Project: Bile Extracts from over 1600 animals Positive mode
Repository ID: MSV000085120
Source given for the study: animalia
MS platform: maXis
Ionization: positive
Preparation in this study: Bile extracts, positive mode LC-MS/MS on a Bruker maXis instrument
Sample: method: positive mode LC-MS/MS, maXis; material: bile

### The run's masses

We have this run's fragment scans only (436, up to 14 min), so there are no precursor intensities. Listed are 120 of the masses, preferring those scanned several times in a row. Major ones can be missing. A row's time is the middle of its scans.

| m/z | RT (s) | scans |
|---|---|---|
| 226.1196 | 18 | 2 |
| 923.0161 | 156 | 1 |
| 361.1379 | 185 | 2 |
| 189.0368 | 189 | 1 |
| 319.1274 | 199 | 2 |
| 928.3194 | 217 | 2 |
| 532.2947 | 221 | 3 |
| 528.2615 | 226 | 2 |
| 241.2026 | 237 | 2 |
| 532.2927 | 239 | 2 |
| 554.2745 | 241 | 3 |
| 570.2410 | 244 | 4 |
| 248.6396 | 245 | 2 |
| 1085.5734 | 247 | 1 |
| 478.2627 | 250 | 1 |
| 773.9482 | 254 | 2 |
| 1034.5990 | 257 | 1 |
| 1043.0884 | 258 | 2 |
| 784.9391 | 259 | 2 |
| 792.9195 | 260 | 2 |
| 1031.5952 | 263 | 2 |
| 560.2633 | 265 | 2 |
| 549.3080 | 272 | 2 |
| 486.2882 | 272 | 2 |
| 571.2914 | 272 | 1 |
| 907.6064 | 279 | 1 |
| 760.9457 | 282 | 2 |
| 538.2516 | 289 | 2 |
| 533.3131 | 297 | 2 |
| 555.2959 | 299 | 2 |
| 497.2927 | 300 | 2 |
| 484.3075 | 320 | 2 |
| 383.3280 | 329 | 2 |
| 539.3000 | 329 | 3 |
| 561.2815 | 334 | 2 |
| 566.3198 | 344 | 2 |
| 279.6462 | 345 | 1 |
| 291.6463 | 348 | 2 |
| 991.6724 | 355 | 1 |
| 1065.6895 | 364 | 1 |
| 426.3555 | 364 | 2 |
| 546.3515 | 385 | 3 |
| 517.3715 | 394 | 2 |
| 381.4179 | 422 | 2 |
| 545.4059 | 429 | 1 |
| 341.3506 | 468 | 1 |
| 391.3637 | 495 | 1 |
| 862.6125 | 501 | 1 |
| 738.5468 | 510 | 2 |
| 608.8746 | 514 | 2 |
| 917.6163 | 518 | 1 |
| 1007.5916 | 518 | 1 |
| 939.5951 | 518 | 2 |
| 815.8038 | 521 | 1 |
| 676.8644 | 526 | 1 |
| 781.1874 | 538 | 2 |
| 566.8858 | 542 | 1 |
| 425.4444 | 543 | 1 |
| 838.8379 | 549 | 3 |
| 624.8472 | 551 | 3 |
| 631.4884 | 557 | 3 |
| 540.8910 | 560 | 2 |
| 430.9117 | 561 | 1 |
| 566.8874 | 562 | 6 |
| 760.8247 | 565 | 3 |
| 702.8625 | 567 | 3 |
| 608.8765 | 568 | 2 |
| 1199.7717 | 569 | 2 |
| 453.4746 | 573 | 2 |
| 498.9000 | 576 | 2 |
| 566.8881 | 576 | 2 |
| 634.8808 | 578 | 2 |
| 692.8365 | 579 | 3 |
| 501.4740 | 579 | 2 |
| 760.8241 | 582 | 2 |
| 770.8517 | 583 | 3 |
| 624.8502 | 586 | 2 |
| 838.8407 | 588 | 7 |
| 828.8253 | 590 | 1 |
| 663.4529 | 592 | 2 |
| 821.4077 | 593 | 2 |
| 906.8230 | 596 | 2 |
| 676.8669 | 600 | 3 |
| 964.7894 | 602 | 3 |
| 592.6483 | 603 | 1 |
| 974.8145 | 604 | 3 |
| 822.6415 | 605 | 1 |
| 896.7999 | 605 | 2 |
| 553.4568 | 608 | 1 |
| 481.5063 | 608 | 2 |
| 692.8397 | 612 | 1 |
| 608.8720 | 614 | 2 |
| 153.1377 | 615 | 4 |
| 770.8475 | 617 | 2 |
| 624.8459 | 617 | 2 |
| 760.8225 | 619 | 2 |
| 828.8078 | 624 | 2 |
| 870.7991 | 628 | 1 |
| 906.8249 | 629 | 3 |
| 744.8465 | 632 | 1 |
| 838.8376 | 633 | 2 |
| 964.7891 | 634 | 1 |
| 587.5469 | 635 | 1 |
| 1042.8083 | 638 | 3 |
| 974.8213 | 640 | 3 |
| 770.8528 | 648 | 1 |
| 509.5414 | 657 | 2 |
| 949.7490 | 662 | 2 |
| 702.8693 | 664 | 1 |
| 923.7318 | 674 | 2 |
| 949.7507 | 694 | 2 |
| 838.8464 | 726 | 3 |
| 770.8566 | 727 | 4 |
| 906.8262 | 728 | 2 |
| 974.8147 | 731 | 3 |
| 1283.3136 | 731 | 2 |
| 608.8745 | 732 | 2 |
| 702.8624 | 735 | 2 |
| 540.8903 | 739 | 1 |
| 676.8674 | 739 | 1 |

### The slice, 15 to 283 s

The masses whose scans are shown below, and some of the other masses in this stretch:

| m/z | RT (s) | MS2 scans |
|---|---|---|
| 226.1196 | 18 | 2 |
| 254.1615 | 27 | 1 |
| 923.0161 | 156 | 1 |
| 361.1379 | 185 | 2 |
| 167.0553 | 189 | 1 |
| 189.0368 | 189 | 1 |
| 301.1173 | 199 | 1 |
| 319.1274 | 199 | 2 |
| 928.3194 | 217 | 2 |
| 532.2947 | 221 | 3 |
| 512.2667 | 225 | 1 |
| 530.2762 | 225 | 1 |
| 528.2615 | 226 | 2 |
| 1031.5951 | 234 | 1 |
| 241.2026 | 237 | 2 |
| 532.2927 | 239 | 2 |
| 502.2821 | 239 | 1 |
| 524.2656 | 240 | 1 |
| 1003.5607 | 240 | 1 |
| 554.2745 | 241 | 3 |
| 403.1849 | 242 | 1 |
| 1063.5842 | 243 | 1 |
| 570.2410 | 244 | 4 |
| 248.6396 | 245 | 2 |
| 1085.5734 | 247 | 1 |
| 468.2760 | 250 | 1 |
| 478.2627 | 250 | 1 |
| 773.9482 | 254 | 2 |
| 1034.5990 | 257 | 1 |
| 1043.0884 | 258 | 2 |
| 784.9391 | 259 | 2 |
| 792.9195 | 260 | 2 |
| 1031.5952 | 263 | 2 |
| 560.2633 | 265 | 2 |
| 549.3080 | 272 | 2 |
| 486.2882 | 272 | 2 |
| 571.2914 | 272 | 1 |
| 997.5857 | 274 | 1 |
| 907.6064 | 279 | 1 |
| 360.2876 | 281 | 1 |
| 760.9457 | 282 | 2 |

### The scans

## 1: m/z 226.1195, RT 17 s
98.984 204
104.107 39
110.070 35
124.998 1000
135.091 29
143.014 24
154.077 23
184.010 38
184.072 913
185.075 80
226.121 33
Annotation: The ion is C8H21NO4P+. Confidence 0.93.

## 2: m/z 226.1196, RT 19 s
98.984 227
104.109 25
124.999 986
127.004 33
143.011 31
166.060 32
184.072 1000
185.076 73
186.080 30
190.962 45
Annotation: The ion is C8H21NO4P+. Confidence 0.93.

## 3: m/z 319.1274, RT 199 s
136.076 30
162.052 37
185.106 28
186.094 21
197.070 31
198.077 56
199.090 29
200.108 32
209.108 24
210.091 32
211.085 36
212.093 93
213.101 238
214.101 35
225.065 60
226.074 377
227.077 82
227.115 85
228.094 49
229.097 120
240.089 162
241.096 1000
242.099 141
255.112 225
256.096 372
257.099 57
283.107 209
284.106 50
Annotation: Ion C16H19N2O5+, likely [M+H]+ of C16H18N2O5; structure open. Confidence 0.94.
Possible structures for C16H18N2O5 [M+H]+ (probability):
  C=CC1=C(C)C(O)(C=C2NC(=O)C(CCC(=O)O)=C2C)NC1=O, p=0.10
  C=CC1=C(C)C(=O)NC1(O)C=C1NC(=O)C(CCC(=O)O)=C1C, p=0.08
  C=CC1=C(C)C(=O)NC1=CC1(O)NC(=O)C(CCC(=O)O)=C1C, p=0.05
  not listed, p=0.77

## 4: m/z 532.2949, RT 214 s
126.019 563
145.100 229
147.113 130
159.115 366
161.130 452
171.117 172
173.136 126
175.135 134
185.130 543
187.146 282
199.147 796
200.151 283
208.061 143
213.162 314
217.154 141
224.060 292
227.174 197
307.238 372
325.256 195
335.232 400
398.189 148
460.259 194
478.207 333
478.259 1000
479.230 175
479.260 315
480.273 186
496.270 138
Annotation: Ion C26H46NO8S+, likely [M+H]+ of C26H45NO8S; structure open. Confidence 0.95. Likely class: Steroids and steroid derivatives.
Possible structures for C26H45NO8S [M+H]+ (probability):
  CC(CC(O)C(=O)NCCS(=O)(=O)O)C1CC(O)C2C3C(O)CC4CC(O)CCC4(C)C3CCC12C, p=0.12
  CC(CC(O)C(=O)NCCS(=O)(=O)O)C1CCC2C3C(O)C(O)C4CC(O)CCC4(C)C3CCC12C (in silico), p=0.04
  not listed, p=0.84

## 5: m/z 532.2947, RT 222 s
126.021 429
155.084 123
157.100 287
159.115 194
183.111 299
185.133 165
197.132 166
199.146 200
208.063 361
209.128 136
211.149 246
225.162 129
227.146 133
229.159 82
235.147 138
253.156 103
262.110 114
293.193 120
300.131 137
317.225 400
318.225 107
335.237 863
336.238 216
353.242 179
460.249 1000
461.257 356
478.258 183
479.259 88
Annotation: Ion C26H46NO8S+, likely [M+H]+ of C26H45NO8S; structure open. Confidence 0.95. Likely class: Steroids and steroid derivatives.
Possible structures for C26H45NO8S [M+H]+ (probability):
  CC(CCC(=O)NCCS(=O)(=O)O)C1CCC2(O)C3C(O)CC4CC(O)CC(O)C4(C)C3CCC12C, p=0.04
  CC(CCC(=O)NCCS(=O)(=O)O)C1CCC2C3C(O)C(O)C4CC(O)CCC4(C)C3CC(O)C12C (in silico), p=0.03
  CC(CCC(=O)NCCS(=O)(=O)O)C1CCC2C3C(O)CC4CC(O)CC(O)C4(C)C3CC(O)C12C (in silico), p=0.03
  not listed, p=0.90

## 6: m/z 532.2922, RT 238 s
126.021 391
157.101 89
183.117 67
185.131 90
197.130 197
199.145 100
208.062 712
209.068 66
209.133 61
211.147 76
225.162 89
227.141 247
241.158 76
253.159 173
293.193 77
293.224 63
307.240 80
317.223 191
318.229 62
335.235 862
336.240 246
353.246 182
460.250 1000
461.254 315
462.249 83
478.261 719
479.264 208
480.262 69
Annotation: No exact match. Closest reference: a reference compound, CC(CCC(=O)NCCS(=O)(=O)O)C1CCC2C3C(O)CC4CC(=O)CCC4(C)C3CC(O)C12C ([M+H]+ 514.2833), shifted by +18.0106 (+H2O). Ion formula C26H46NO8S+. Most simply water added: a hydrated form, or a less dehydrated ion of the same compound, position undetermined. The link is tentative.

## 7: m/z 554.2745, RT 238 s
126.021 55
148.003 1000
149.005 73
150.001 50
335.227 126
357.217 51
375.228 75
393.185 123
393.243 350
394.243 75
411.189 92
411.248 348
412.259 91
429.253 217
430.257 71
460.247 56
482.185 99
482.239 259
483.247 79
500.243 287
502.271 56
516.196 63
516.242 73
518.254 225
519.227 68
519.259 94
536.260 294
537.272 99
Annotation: The ion is C26H45NNaO8S+. Confidence 0.96. Likely class: Steroids and steroid derivatives.

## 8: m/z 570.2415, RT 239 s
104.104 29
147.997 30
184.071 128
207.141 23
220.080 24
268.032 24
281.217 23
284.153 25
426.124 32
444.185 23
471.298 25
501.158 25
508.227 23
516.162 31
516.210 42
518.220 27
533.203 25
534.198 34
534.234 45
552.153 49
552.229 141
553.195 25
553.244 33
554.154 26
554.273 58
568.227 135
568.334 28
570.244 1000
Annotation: Neutral losses: H2O to 552.229, 3 H2O to 516.210.

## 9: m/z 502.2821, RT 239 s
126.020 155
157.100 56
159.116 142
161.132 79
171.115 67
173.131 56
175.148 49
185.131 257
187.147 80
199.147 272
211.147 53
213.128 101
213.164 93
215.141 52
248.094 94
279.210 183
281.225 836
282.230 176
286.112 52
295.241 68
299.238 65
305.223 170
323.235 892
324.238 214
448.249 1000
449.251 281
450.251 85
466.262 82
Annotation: [M+H]+ of C25H43NO7S; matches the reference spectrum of CC(CC(=O)NCCS(=O)(=O)O)C1CCC2C3C(O)CC4CC(O)CCC4(C)C3CC(O)C12C.

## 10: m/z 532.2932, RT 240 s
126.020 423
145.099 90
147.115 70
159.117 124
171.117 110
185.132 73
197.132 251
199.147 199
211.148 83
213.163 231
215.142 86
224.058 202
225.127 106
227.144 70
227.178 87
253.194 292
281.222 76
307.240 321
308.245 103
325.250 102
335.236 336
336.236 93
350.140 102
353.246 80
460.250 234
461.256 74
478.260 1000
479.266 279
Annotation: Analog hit: a known compound | CC(CCC(O)C(C)C(=O)NCCS(=O)(=O)O)C1CCC2C3C(O)CC4CC(O)CCC4(C)C3CC(O)C12C | [M+H]+ | delta -42.0470 | -C3H6. Likely C26H45NO8S, observed as [M+H]+. The formula is firmer than the structure.

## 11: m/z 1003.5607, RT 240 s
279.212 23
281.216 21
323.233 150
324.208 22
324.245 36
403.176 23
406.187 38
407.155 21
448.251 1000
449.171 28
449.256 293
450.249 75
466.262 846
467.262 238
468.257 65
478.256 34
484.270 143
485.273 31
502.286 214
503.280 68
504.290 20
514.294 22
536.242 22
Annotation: Comes out with scan 9, and the two masses fit one molecule, C25H43NO7S, as [M+H]+ there and [2M+H]+ here. That would make the ion C50H87N2O14S2+.

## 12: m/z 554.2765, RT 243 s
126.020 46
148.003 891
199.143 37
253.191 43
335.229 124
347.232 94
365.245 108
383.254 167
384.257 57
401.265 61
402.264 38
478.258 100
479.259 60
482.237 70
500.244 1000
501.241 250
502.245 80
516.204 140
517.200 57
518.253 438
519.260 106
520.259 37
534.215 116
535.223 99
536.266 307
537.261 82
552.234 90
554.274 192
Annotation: Elutes with scan 10, and the two masses fit one molecule, C26H45NO8S, as [M+H]+ there and [M+Na]+ here. That would make the ion C26H45NNaO8S+.

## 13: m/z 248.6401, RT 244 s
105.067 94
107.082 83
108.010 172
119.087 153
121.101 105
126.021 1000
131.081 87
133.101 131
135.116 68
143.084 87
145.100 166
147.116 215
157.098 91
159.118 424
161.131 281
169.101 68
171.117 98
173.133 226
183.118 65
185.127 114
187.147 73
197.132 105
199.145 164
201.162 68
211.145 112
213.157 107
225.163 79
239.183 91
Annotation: Not annotated.

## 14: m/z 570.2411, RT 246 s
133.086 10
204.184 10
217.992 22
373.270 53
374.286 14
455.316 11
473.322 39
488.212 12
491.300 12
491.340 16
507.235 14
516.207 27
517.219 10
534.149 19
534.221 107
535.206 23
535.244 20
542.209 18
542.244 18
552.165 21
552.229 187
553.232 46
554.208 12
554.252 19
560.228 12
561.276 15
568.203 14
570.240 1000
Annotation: Neutral losses: H2O to 552.229, H2O + NH3 to 535.206, 2 H2O to 534.221, 3 H2O to 516.207.

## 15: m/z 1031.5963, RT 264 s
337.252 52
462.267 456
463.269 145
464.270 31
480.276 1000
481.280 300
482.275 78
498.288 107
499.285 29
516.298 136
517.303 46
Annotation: The ion is C52H91N2O14S2+. Confidence 1.00. Likely class: Steroids and steroid derivatives.

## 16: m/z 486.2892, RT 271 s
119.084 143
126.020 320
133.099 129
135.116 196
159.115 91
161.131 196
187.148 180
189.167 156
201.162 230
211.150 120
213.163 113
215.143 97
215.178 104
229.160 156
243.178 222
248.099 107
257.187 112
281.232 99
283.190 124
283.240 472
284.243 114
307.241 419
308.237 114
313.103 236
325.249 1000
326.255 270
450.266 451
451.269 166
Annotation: C25H43NO6S, [M+H]+: CC(CC(=O)NCCS(=O)(=O)O)C1CCC2C3C(O)CC4CC(O)CCC4(C)C3CCC12C or an isomer (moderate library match).

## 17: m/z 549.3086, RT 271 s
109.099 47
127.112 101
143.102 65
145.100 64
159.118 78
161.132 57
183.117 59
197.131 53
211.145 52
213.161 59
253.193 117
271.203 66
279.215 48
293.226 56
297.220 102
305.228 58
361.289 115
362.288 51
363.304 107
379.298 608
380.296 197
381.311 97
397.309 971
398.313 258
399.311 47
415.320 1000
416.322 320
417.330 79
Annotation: Ion C27H49O9S+, likely [M+H]+ of C27H48O9S; structure open. Much of the strong signal is not assigned to this ion.

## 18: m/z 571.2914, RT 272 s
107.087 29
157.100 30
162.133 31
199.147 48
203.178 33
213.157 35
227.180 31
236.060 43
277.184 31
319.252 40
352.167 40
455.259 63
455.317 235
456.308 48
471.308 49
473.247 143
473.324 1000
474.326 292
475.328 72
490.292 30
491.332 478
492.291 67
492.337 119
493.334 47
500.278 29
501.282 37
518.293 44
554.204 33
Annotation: Comes out with scan 17, and the two masses fit one molecule, C27H48O9S, as [M+H]+ there and [M+Na]+ here. The ion is then C27H48NaO9S+.
Possible structures for C27H48O9S [M+Na]+ (probability):
  5beta-scymnol sulfate, CC(CCC(O)C(CO)COS(=O)(=O)O)C1CCC2C3C(O)CC4CC(O)CCC4(C)C3CC(O)C12C, p=0.29
  not listed, p=0.71

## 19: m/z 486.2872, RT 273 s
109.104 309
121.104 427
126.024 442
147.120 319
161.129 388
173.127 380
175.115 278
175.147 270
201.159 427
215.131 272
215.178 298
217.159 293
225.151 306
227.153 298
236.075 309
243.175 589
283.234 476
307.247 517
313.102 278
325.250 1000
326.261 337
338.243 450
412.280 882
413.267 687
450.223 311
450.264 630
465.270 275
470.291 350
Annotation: Neutral losses: 2 H2O to 450.264. Ion C25H44NO6S+, likely [M+H]+ of C25H43NO6S; structure open. Confidence 0.76.
Possible structures for C25H43NO6S [M+H]+ (probability):
  CC(CCC(=O)NCS(=O)(=O)O)C1CCC2C3C(O)CC4CC(O)CCC4(C)C3CCC12C, p=0.16
  CC(CC(=O)NCCS(=O)(=O)O)C1CCC2C1C(C)CC1C2C(O)CC2CC(O)CCC21C, p=0.12
  CC(CC(=O)NCCS(=O)(=O)O)C1CCC2C3C(O)CC4CC(O)CCC4(C)C3CCC12C, p=0.09
  not listed, p=0.63

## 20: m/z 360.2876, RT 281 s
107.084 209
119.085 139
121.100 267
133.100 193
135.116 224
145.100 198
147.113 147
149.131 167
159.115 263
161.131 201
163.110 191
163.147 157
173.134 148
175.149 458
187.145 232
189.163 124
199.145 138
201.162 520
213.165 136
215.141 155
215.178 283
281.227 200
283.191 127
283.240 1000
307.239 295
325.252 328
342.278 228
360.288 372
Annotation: Neutral losses: H2O to 342.278, H2O + NH3 to 325.252. [M+H-H2O]+ of C23H39NO3; best candidate, uncertain: CC(CC(N)=O)C1CCC2C3C(O)CC4CC(O)CCC4(C)C3CCC12C. Confidence 0.62. Likely class: Steroids and steroid derivatives.
Possible structures for C23H39NO3 [M+H-H2O]+ (probability):
  CC(CC(N)=O)C1CCC2C3C(O)CC4CC(O)CCC4(C)C3CCC12C, p=0.62
  CC(CC(N)=O)C1CCC2C3CCC4CC(O)CCC4(C)C3CC(O)C12C, p=0.07
  not listed, p=0.31

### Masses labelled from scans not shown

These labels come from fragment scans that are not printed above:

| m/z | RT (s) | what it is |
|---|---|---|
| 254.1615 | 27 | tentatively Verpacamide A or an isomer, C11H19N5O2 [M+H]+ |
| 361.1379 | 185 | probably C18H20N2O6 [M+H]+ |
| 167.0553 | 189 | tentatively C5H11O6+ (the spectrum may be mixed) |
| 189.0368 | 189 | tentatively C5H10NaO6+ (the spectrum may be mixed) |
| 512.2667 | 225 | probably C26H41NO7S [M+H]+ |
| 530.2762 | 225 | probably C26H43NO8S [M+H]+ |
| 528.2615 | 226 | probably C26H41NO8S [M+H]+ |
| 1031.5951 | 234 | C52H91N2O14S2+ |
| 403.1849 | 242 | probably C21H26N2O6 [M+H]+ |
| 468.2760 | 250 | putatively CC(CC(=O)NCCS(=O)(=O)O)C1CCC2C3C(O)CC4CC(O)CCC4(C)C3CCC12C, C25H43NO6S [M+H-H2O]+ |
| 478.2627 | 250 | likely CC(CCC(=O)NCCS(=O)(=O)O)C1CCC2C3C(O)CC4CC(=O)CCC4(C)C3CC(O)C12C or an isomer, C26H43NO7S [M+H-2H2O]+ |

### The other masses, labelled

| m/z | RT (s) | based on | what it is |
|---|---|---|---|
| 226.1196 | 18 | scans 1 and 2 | C8H21NO4P+ |
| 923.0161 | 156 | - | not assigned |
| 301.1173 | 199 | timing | probably [M+H-H2O]+ of the molecule that gives 319.1274 (C16H18N2O5) |
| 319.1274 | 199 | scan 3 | probably C16H18N2O5 [M+H]+ |
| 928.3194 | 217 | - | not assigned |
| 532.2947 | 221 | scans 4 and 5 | probably C26H45NO8S [M+H]+ |
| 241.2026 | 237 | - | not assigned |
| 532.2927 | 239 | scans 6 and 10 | probably C26H45NO8S [M+H]+ |
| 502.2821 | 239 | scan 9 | putatively CC(CC(=O)NCCS(=O)(=O)O)C1CCC2C3C(O)CC4CC(O)CCC4(C)C3CC(O)C12C, C25H43NO7S [M+H]+ |
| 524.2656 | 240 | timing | probably [M+Na]+ of the molecule that gives 502.2821 (C25H43NO7S) |
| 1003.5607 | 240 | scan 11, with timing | probably [2M+H]+ of the molecule that gives 502.2821 (C25H43NO7S) |
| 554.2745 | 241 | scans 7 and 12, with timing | probably [M+Na]+ of the molecule that gives 532.2927 (C26H45NO8S) |
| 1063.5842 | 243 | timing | probably [2M+H]+ of the molecule that gives 532.2927 (C26H45NO8S) |
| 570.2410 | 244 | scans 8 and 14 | not assigned |
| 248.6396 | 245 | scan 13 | not assigned |
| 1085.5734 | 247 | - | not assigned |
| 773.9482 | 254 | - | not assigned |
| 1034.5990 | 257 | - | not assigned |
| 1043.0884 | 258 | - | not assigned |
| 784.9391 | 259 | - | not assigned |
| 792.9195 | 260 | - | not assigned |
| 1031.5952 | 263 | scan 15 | C52H91N2O14S2+ |
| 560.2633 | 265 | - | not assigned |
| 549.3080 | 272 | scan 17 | probably C27H48O9S [M+H]+ (the spectrum may be mixed) |
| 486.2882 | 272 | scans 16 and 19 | tentatively CC(CC(=O)NCCS(=O)(=O)O)C1CCC2C3C(O)CC4CC(O)CCC4(C)C3CCC12C or an isomer, C25H43NO6S [M+H]+ |
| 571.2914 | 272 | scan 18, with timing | probably [M+Na]+ of the molecule that gives 549.3080 (C27H48O9S) |
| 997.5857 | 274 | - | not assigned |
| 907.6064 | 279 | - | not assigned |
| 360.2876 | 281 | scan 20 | tentatively CC(CC(N)=O)C1CCC2C3C(O)CC4CC(O)CCC4(C)C3CCC12C, C23H39NO3 [M+H-H2O]+ |
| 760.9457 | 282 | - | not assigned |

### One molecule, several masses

- At 199 s, 2 masses probably come from one molecule, C16H18N2O5: 319.1274 [M+H]+ and 301.1173 [M+H-H2O]+.
- At 239 s, 3 masses probably come from one molecule, C26H45NO8S: 532.2927 [M+H]+, 554.2745 [M+Na]+ and 1063.5842 [2M+H]+.
- At 239 s, 3 masses probably come from one molecule, putatively CC(CC(=O)NCCS(=O)(=O)O)C1CCC2C3C(O)CC4CC(O)CCC4(C)C3CC(O)C12C (C25H43NO7S): 502.2821 [M+H]+, 524.2656 [M+Na]+ and 1003.5607 [2M+H]+.
- At 272 s, 2 masses probably come from one molecule, C27H48O9S: 549.3080 [M+H]+ and 571.2914 [M+Na]+.